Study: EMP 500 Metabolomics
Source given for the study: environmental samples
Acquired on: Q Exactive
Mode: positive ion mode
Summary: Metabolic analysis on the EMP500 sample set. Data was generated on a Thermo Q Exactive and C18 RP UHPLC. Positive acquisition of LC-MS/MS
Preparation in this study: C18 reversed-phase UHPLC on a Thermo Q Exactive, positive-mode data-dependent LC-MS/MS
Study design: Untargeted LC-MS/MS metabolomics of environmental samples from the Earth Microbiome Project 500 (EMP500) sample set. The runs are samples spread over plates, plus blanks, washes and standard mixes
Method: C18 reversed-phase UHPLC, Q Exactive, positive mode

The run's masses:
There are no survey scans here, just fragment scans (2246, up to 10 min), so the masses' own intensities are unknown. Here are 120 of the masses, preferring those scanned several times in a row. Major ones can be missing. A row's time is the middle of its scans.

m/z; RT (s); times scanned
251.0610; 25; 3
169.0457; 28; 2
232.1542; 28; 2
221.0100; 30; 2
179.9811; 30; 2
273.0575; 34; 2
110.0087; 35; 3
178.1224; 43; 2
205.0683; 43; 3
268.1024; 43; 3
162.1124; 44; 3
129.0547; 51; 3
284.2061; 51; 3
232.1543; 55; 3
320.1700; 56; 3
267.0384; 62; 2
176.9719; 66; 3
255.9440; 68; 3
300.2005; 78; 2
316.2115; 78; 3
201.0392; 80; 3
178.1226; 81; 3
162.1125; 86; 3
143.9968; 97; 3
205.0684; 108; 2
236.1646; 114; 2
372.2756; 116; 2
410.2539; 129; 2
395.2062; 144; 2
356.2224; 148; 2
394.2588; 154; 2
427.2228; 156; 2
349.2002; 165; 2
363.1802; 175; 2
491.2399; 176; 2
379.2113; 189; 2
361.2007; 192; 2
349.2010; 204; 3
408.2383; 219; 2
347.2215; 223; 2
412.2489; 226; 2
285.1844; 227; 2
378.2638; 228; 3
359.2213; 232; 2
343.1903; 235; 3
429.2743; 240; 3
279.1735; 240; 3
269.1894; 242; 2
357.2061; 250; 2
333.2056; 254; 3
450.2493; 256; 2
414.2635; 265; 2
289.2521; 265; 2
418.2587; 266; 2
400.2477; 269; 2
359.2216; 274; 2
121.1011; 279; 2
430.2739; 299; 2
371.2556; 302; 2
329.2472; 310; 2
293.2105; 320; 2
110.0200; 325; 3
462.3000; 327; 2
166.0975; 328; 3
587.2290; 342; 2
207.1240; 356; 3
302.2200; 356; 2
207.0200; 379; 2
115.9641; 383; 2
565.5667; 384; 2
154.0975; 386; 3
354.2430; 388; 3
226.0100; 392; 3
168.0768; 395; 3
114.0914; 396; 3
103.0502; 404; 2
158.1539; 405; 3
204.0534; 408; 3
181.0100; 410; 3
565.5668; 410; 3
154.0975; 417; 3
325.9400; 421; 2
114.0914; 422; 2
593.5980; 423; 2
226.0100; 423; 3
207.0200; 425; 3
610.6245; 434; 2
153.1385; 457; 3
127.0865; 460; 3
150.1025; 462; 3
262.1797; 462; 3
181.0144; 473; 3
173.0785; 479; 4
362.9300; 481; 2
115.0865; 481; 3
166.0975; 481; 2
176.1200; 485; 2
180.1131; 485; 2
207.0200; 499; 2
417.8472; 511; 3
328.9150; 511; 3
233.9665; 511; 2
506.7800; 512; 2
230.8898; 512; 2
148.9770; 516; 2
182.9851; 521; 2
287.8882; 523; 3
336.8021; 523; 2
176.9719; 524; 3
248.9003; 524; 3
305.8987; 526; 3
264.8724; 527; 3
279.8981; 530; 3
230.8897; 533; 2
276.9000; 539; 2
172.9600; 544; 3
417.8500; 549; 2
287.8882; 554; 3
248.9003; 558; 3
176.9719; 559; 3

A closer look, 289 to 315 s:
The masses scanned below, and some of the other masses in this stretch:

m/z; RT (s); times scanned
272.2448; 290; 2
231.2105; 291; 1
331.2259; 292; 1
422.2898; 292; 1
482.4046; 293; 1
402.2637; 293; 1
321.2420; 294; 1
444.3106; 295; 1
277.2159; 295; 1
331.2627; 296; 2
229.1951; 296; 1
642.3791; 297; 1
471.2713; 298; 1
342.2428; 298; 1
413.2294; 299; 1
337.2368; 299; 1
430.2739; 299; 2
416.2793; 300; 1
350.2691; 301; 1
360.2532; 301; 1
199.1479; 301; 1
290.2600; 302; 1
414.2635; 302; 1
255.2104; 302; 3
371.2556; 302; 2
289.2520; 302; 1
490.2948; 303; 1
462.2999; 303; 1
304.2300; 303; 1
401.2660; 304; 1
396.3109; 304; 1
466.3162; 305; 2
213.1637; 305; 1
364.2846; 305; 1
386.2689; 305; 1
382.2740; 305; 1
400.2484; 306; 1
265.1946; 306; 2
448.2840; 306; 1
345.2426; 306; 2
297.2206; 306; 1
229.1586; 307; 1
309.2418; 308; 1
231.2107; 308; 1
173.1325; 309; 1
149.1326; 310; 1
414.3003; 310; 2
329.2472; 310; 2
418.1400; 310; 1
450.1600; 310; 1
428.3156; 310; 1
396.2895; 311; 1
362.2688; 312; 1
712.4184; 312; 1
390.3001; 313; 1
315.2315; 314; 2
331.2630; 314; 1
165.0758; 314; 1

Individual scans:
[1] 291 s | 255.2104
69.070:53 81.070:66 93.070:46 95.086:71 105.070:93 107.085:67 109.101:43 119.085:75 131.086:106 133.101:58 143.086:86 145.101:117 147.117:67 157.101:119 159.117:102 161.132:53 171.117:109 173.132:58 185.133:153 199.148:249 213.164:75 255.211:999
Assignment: Composition C19H27+; not identified further. Confidence 0.99.
Peak assignments: 255.211: precursor; 213.164: C16H21+; 199.148: C15H19+; 185.133: C14H17+; 173.132: C13H17+; 171.117: C13H15+; 161.132: C12H17+; 159.117: C12H15+; 157.101: C12H13+; 147.117: C11H15+; 143.086: C11H11+; 133.101: C10H13+; 119.085: C9H11+; 109.101: C8H13+; 107.085: C8H11+; 105.070: C8H9+; 95.086: C7H11+; 93.070: C7H9+; 81.070: C6H9+; 69.070: C5H9+

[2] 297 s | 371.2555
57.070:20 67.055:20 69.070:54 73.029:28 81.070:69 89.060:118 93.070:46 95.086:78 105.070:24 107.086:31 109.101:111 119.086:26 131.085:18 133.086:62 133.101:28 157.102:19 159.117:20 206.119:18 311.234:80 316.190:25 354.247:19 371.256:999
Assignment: C22H36NaO3+; most likely C22H36O3 as [M+Na]+. No structure assigned. Confidence 0.98.
Peak assignments: 371.256: precursor; 311.234: C20H32NaO+; 159.117: C12H15+; 157.102: C12H13+; 133.101: C10H13+; 119.086: C9H11+; 109.101: C8H13+; 107.086: C8H11+; 105.070: C8H9+; 95.086: C7H11+; 93.070: C7H9+; 81.070: C6H9+; 73.029: C3H5O2+; 69.070: C5H9+; 67.055: C5H7+; 57.070: C4H9+

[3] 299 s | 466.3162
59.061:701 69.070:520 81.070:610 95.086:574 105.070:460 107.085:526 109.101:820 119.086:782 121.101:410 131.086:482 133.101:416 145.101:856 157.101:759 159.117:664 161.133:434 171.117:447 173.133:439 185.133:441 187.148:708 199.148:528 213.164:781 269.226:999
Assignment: C26H44NO6+; most likely C26H40O6 as [M+NH4]+. No structure assigned. Confidence 0.99. Class: Prenol lipids.
Peak assignments: 269.226: C20H29+; 213.164: C16H21+; 199.148: C15H19+; 187.148: C14H19+; 185.133: C14H17+; 173.133: C13H17+; 171.117: C13H15+; 161.133: C12H17+; 159.117: C12H15+; 157.101: C12H13+; 133.101: C10H13+; 121.101: C9H13+; 119.086: C9H11+; 109.101: C8H13+; 107.085: C8H11+; 105.070: C8H9+; 95.086: C7H11+; 81.070: C6H9+; 69.070: C5H9+

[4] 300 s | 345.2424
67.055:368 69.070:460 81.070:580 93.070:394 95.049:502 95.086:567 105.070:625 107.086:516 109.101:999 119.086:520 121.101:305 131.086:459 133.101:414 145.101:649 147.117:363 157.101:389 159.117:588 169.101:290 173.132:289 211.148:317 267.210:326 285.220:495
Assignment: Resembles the [M+H]+ spectrum of Pregnenolone acetate (CC(=O)OC1CCC2(C)C(=CCC3C2CCC2(C)C(C(C)=O)CCC32)C1, m/z 359.2581); the precursor differs by -CH2. Likely C22H32O3, observed as [M+H]+. Likely change: one CH2 fewer (demethylated form or lower homolog). Treat the relationship as a lead only.
Peak assignments: 285.220: C20H29O+; 267.210: C20H27+; 211.148: C16H19+; 173.132: C13H17+; 169.101: C13H13+; 159.117: C12H15+; 157.101: C12H13+; 147.117: C11H15+; 133.101: C10H13+; 121.101: C9H13+; 119.086: C9H11+; 109.101: C8H13+; 107.086: C8H11+; 105.070: C8H9+; 95.086: C7H11+; 93.070: C7H9+; 81.070: C6H9+; 69.070: C5H9+; 67.055: C5H7+

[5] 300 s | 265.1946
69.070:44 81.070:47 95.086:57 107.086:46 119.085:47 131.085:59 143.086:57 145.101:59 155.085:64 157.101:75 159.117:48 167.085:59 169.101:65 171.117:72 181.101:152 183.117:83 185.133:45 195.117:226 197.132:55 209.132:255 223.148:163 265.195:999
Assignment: Composition C20H25+; not identified further. Confidence 0.99.
Peak assignments: 265.195: precursor; 223.148: C17H19+; 209.132: C16H17+; 197.132: C15H17+; 195.117: C15H15+; 185.133: C14H17+; 183.117: C14H15+; 181.101: C14H13+; 171.117: C13H15+; 169.101: C13H13+; 167.085: C13H11+; 159.117: C12H15+; 157.101: C12H13+; 155.085: C12H11+; 143.086: C11H11+; 119.085: C9H11+; 107.086: C8H11+; 95.086: C7H11+; 81.070: C6H9+; 69.070: C5H9+

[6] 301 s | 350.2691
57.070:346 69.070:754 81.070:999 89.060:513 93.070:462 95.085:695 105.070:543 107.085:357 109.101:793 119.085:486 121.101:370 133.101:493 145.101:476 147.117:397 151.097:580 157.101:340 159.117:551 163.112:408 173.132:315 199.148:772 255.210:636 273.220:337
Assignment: C21H36NO3+; most likely C21H32O3 as [M+NH4]+. No structure assigned. Confidence 0.98.
Peak assignments: 273.220: C19H29O+; 255.210: C19H27+; 173.132: C13H17+; 163.112: C11H15O+; 159.117: C12H15+; 157.101: C12H13+; 147.117: C11H15+; 133.101: C10H13+; 121.101: C9H13+; 119.085: C9H11+; 109.101: C8H13+; 107.085: C8H11+; 105.070: C8H9+; 95.085: C7H11+; 93.070: C7H9+; 81.070: C6H9+; 69.070: C5H9+; 57.070: C4H9+

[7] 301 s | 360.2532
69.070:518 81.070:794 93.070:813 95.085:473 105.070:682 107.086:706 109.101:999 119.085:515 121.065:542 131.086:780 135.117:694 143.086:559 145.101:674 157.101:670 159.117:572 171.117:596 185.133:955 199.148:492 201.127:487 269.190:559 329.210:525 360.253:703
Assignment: Composition C22H34NO3+; not identified further. Confidence 1.00.
Peak assignments: 360.253: precursor; 329.210: C21H29O3+; 269.190: C19H25O+; 201.127: C14H17O+; 199.148: C15H19+; 185.133: C14H17+; 171.117: C13H15+; 159.117: C12H15+; 157.101: C12H13+; 143.086: C11H11+; 135.117: C10H15+; 121.065: C8H9O+; 119.085: C9H11+; 109.101: C8H13+; 107.086: C8H11+; 105.070: C8H9+; 95.085: C7H11+; 93.070: C7H9+; 81.070: C6H9+; 69.070: C5H9+

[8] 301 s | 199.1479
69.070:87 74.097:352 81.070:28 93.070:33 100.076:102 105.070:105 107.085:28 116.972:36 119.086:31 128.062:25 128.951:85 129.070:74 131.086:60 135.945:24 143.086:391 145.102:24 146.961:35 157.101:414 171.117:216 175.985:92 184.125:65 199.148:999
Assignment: Composition C15H19+; not identified further. Confidence 1.00.
Peak assignments: 199.148: precursor; 184.125: C14H16+•; 171.117: C13H15+; 157.101: C12H13+; 143.086: C11H11+; 129.070: C10H9+; 119.086: C9H11+; 107.085: C8H11+; 105.070: C8H9+; 93.070: C7H9+; 81.070: C6H9+; 69.070: C5H9+

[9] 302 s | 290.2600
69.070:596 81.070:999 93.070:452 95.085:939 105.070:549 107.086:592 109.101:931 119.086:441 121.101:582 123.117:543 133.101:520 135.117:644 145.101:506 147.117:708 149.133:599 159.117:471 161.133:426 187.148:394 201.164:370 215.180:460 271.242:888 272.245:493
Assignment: Low-mass fragments fit 161.133 C12H17+, 159.117 C12H15+, 149.133 C11H17+, 147.117 C11H15+, 135.117 C10H15+, 133.101 C10H13+, 123.117 C9H15+, 121.101 C9H13+, 119.086 C9H11+, 109.101 C8H13+, 107.086 C8H11+, 105.070 C8H9+, 95.085 C7H11+, 93.070 C7H9+, 81.070 C6H9+, 69.070 C5H9+. No confident formula. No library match.

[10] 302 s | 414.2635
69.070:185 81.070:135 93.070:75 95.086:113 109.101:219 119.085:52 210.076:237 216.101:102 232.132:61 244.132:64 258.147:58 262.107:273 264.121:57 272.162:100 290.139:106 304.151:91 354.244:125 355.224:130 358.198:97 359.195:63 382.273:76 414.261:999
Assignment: Neutral losses: C2H4O2 to 354.244. Ranked ion formulas (unconfirmed): C25H36NO4+ 0.74. Top candidate: [M+H]+ of C25H35NO4. Under C25H36NO4+: fragments: 354.244 C23H32NO2+, 290.139 C16H20NO4+, 262.107 C14H16NO4+, 244.132 C15H18NO2+, 232.132 C14H18NO2+, 210.076 C10H12NO4+, 119.085 C9H11+, 109.101 C8H13+, 95.086 C7H11+, 93.070 C7H9+, 81.070 C6H9+, 69.070 C5H9+. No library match.

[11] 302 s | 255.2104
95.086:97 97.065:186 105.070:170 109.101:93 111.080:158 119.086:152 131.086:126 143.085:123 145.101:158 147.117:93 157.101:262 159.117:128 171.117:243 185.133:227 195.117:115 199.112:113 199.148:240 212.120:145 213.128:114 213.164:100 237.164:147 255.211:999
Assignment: Composition C19H27+; not identified further. Confidence 0.99.
Peak assignments: 255.211: precursor; 213.164: C16H21+; 199.148: C15H19+; 185.133: C14H17+; 171.117: C13H15+; 159.117: C12H15+; 157.101: C12H13+; 147.117: C11H15+; 143.085: C11H11+; 119.086: C9H11+; 109.101: C8H13+; 105.070: C8H9+; 95.086: C7H11+

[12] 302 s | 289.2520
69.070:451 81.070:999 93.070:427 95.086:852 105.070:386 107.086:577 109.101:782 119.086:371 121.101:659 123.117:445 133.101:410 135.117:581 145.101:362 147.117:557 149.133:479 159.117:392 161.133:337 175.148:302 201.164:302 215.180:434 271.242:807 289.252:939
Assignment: Composition C20H33O+; not identified further. Confidence 1.00.
Peak assignments: 289.252: precursor; 271.242: C20H31+; 215.180: C16H23+; 201.164: C15H21+; 175.148: C13H19+; 161.133: C12H17+; 159.117: C12H15+; 149.133: C11H17+; 147.117: C11H15+; 135.117: C10H15+; 133.101: C10H13+; 123.117: C9H15+; 121.101: C9H13+; 119.086: C9H11+; 109.101: C8H13+; 107.086: C8H11+; 105.070: C8H9+; 95.086: C7H11+; 93.070: C7H9+; 81.070: C6H9+; 69.070: C5H9+

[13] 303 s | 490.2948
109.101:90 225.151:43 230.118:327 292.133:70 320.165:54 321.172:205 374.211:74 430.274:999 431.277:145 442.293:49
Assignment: Best ion formula, uncertain: C31H40NO4+. Confidence 0.54.
Peak assignments: 430.274: C29H36NO2+; 374.211: C25H28NO2+; 321.172: C21H23NO2+•; 320.165: C21H22NO2+; 292.133: C19H18NO2+; 230.118: C14H16NO2+; 109.101: C8H13+

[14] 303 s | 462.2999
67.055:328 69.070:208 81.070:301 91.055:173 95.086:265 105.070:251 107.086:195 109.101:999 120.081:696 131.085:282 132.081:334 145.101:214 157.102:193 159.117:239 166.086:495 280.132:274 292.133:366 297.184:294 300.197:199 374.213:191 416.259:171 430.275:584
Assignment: Neutral losses: CH4O to 430.275, C2H6O to 416.259. Ranked ion formulas (unconfirmed): C30H40NO3+ 0.84. Top candidate: [M+H]+ of C30H39NO3. Under C30H40NO3+: peaks explained: 430.275 C29H36NO2+, 416.259 C28H34NO2+, 374.213 C25H28NO2+, 300.197 C19H26NO2+, 297.184 C20H25O2+, 292.133 C19H18NO2+, 166.086 C9H12NO2+, 159.117 C12H15+, 157.102 C12H13+, 132.081 C9H10N+, 120.081 C8H10N+, 109.101 C8H13+, 107.086 C8H11+, 105.070 C8H9+, 95.086 C7H11+, 91.055 C7H7+, 81.070 C6H9+, 69.070 C5H9+, 67.055 C5H7+. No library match. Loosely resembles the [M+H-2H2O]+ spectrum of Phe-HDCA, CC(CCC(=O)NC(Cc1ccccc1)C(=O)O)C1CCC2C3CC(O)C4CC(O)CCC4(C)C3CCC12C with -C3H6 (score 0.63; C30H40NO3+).

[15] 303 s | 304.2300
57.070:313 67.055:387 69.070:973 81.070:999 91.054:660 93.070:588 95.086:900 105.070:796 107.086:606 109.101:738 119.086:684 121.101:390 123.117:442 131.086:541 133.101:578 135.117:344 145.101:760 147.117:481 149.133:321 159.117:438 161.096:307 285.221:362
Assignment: Low-mass fragments fit 95.086 C7H11+, 93.070 C7H9+, 91.054 C7H7+, 81.070 C6H9+, 69.070 C5H9+, 67.055 C5H7+, 57.070 C4H9+. Commonly read as 91.054 (benzyl or tropylium), though other structures fit. Ranked ion formulas (unconfirmed): C16H34NO2S+ 0.36. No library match.

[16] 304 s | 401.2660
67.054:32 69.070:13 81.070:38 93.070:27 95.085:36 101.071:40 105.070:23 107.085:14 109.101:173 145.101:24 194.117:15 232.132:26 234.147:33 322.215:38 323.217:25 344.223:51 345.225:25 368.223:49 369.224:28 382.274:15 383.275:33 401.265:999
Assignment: Best ion formula, uncertain: C23H38NaO4+. Confidence 0.61.
Peak assignments: 401.265: precursor; 322.215: C19H30O4+•; 109.101: C8H13+; 107.085: C8H11+; 105.070: C8H9+; 95.085: C7H11+; 93.070: C7H9+; 81.070: C6H9+; 69.070: C5H9+; 67.054: C5H7+

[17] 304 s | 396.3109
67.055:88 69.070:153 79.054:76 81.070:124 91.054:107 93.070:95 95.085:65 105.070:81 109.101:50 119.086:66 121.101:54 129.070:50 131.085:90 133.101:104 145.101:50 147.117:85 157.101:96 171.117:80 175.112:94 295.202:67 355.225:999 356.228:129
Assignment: Best ion formula, uncertain: C23H42NO4+. Some main peaks are unassigned, so the spectrum may be mixed.

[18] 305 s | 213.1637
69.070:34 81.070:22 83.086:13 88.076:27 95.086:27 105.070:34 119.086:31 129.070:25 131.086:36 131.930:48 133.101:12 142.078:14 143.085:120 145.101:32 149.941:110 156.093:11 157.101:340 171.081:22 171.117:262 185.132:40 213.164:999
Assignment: Composition C16H21+; not identified further. Confidence 0.99.
Peak assignments: 213.164: precursor; 185.132: C14H17+; 171.117: C13H15+; 157.101: C12H13+; 143.085: C11H11+; 129.070: C10H9+; 119.086: C9H11+; 105.070: C8H9+; 95.086: C7H11+; 81.070: C6H9+; 69.070: C5H9+
Chance of each structure for C16H22O [M+H-H2O]+: 1,1,4a-trimethyl-3,4,9,9a-tetrahydro-2H-fluoren-9-ol, CC1(C)CCCC2(C)c3ccccc3C(O)C12: 0.08; 1,4a-dimethyl-2,3,4,9,10,10a-hexahydrophenanthren-1-ol, CC1(O)CCCC2(C)c3ccccc3CCC12: 0.06; 2,4a-dimethyl-1,3,4,9,10,10a-hexahydrophenanthren-2-ol, CC1(O)CCC2(C)c3ccccc3CCC2C1: 0.05; something else: 0.81

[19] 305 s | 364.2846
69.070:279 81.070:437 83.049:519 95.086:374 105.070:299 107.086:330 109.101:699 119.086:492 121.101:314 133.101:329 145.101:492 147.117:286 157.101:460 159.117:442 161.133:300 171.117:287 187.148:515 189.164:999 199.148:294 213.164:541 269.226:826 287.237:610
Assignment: C22H38NO3+; most likely C22H34O3 as [M+NH4]+. No structure assigned. Confidence 0.94.
Peak assignments: 287.237: C20H31O+; 269.226: C20H29+; 199.148: C15H19+; 189.164: C14H21+; 187.148: C14H19+; 171.117: C13H15+; 161.133: C12H17+; 159.117: C12H15+; 157.101: C12H13+; 147.117: C11H15+; 133.101: C10H13+; 121.101: C9H13+; 119.086: C9H11+; 109.101: C8H13+; 107.086: C8H11+; 105.070: C8H9+; 95.086: C7H11+; 83.049: C5H7O+; 81.070: C6H9+; 69.070: C5H9+

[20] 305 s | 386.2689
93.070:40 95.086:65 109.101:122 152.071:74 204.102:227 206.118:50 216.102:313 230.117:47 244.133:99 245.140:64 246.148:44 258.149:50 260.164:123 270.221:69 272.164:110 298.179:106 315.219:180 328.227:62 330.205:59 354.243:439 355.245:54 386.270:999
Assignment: C24H36NO3+; most likely C24H35NO3 as [M+H]+. No structure assigned. Confidence 0.78.
Peak assignments: 386.270: precursor; 354.243: C23H32NO2+; 330.205: C20H28NO3+; 328.227: C21H30NO2+; 315.219: C20H29NO2+•; 298.179: C19H24NO2+; 272.164: C17H22NO2+; 270.221: C19H28N+; 260.164: C16H22NO2+; 258.149: C16H20NO2+; 246.148: C15H20NO2+; 245.140: C15H19NO2+•; 244.133: C15H18NO2+; 230.117: C14H16NO2+; 216.102: C13H14NO2+; 206.118: C12H16NO2+; 204.102: C12H14NO2+; 152.071: C8H10NO2+; 109.101: C8H13+; 95.086: C7H11+; 93.070: C7H9+
Chance of each structure for C24H35NO3 [M+H]+: Ascosalipyrrolidinone B, CC=C(C)C1C(C)=CC2CC(C)CC(C)C2C1C(=O)C1=CC(C)(OC)NC1=O: 0.06; CC=C(C)C(CC=C(C)CC=CC(C)=CCc1nc(OC)cc(O)c1C)OC (in silico): 0.04; something else: 0.90

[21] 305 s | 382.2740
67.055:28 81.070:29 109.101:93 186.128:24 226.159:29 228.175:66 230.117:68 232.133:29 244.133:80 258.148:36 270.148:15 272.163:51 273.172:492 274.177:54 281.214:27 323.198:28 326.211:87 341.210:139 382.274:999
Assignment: Best ion formula, uncertain: C25H36NO2+. Confidence 0.78.
Peak assignments: 382.274: precursor; 326.211: C21H28NO2+; 273.172: C17H23NO2+•; 272.163: C17H22NO2+; 258.148: C16H20NO2+; 244.133: C15H18NO2+; 232.133: C14H18NO2+; 230.117: C14H16NO2+; 228.175: C16H22N+; 226.159: C16H20N+; 186.128: C13H16N+; 109.101: C8H13+; 81.070: C6H9+; 67.055: C5H7+

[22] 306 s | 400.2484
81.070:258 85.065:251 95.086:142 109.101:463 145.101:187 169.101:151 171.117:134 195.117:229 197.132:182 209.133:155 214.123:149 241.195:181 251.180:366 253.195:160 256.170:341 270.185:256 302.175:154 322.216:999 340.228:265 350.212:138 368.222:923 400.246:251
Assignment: C24H34NO4+; most likely C24H33NO4 as [M+H]+. No structure assigned. Confidence 0.71.
Peak assignments: 400.246: precursor; 368.222: C23H30NO3+; 350.212: C23H28NO2+; 340.228: C22H30NO2+; 322.216: C22H28NO+; 302.175: C18H24NO3+; 270.185: C18H24NO+; 256.170: C17H22NO+; 253.195: C19H25+; 251.180: C19H23+; 241.195: C18H25+; 214.123: C14H16NO+; 209.133: C16H17+; 197.132: C15H17+; 195.117: C15H15+; 171.117: C13H15+; 169.101: C13H13+; 109.101: C8H13+; 95.086: C7H11+; 85.065: C5H9O+; 81.070: C6H9+
Chance of each structure for C24H33NO4 [M+H]+: Spiramine A, C=C1C2CCC3(C4CC5C6(C)CCCC5(C(O4)N4CCOC46)C3C2)C1OC(C)=O: 0.38; C=C1C2CC3(C1O)C1CC4C5(C)CCC(OC(C)=O)C4(C1N(CC)C5)C3CC2=O: 0.14; something else: 0.48

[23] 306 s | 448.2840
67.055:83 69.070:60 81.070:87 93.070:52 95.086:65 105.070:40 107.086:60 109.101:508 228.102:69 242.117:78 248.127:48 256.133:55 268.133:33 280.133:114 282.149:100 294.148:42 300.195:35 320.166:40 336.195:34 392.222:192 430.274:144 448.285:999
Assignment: Best ion formula, uncertain: C29H38NO3+. Confidence 0.83.
Peak assignments: 448.285: precursor; 430.274: C29H36NO2+; 392.222: C25H30NO3+; 336.195: C22H26NO2+; 320.166: C21H22NO2+; 300.195: C19H26NO2+; 294.148: C19H20NO2+; 282.149: C18H20NO2+; 280.133: C18H18NO2+; 268.133: C17H18NO2+; 256.133: C16H18NO2+; 242.117: C15H16NO2+; 228.102: C14H14NO2+; 109.101: C8H13+; 107.086: C8H11+; 105.070: C8H9+; 95.086: C7H11+; 93.070: C7H9+; 81.070: C6H9+; 69.070: C5H9+; 67.055: C5H7+

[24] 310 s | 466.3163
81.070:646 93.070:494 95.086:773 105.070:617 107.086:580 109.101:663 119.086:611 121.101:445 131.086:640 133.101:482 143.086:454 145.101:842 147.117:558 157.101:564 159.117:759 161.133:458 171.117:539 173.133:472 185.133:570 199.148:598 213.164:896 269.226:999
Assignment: C26H44NO6+; most likely C26H40O6 as [M+NH4]+. No structure assigned. Confidence 0.99. Class: Prenol lipids.
Peak assignments: 269.226: C20H29+; 213.164: C16H21+; 199.148: C15H19+; 185.133: C14H17+; 173.133: C13H17+; 171.117: C13H15+; 161.133: C12H17+; 159.117: C12H15+; 157.101: C12H13+; 147.117: C11H15+; 143.086: C11H11+; 133.101: C10H13+; 121.101: C9H13+; 119.086: C9H11+; 109.101: C8H13+; 107.086: C8H11+; 105.070: C8H9+; 95.086: C7H11+; 93.070: C7H9+; 81.070: C6H9+

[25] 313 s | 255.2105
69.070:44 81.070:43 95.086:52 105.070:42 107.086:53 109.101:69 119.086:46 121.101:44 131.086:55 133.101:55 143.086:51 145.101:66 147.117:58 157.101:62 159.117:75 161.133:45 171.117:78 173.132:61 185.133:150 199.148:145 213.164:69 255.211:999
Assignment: Composition C19H27+; not identified further. Confidence 0.99.
Peak assignments: 255.211: precursor; 213.164: C16H21+; 199.148: C15H19+; 185.133: C14H17+; 173.132: C13H17+; 171.117: C13H15+; 161.133: C12H17+; 159.117: C12H15+; 157.101: C12H13+; 147.117: C11H15+; 143.086: C11H11+; 133.101: C10H13+; 121.101: C9H13+; 119.086: C9H11+; 109.101: C8H13+; 107.086: C8H11+; 105.070: C8H9+; 95.086: C7H11+; 81.070: C6H9+; 69.070: C5H9+

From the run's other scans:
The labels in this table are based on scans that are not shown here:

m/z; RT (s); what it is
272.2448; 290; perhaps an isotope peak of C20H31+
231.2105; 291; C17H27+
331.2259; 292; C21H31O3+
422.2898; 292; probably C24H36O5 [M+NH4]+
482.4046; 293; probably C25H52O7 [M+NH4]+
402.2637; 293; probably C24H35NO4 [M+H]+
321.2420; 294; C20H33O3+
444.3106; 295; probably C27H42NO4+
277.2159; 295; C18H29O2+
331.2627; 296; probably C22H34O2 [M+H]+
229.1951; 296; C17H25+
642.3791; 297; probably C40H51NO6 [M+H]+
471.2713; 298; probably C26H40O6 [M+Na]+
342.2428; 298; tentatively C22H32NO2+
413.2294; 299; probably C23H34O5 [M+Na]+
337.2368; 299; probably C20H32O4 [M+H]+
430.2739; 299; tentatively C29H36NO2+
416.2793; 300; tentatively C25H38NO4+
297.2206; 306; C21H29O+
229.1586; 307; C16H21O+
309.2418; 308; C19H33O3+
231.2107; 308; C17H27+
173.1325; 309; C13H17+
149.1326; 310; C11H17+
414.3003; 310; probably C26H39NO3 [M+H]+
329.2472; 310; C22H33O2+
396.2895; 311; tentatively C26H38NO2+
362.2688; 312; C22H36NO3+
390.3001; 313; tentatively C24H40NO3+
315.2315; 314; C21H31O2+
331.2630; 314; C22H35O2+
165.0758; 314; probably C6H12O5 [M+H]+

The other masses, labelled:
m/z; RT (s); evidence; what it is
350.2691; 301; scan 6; probably C21H32O3 [M+NH4]+
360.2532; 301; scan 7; C22H34NO3+
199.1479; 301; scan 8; C15H19+
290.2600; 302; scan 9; no label
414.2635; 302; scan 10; no label
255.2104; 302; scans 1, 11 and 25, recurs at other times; C19H27+ (perhaps background, or a peak's tail)
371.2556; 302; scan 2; probably C22H36O3 [M+Na]+
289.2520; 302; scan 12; C20H33O+
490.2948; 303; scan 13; tentatively C31H40NO4+
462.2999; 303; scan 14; no label
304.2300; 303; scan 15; no label
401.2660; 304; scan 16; tentatively C23H38NaO4+
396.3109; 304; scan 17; tentatively C23H42NO4+ (the spectrum may be mixed)
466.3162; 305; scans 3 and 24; probably C26H40O6 [M+NH4]+
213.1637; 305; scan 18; C16H21+
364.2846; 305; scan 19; probably C22H34O3 [M+NH4]+
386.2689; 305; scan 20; probably C24H35NO3 [M+H]+
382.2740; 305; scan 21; tentatively C25H36NO2+
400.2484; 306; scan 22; probably C24H33NO4 [M+H]+
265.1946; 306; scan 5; C20H25+
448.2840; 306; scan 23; tentatively C29H38NO3+
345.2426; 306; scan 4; probably C22H32O3 [M+H]+
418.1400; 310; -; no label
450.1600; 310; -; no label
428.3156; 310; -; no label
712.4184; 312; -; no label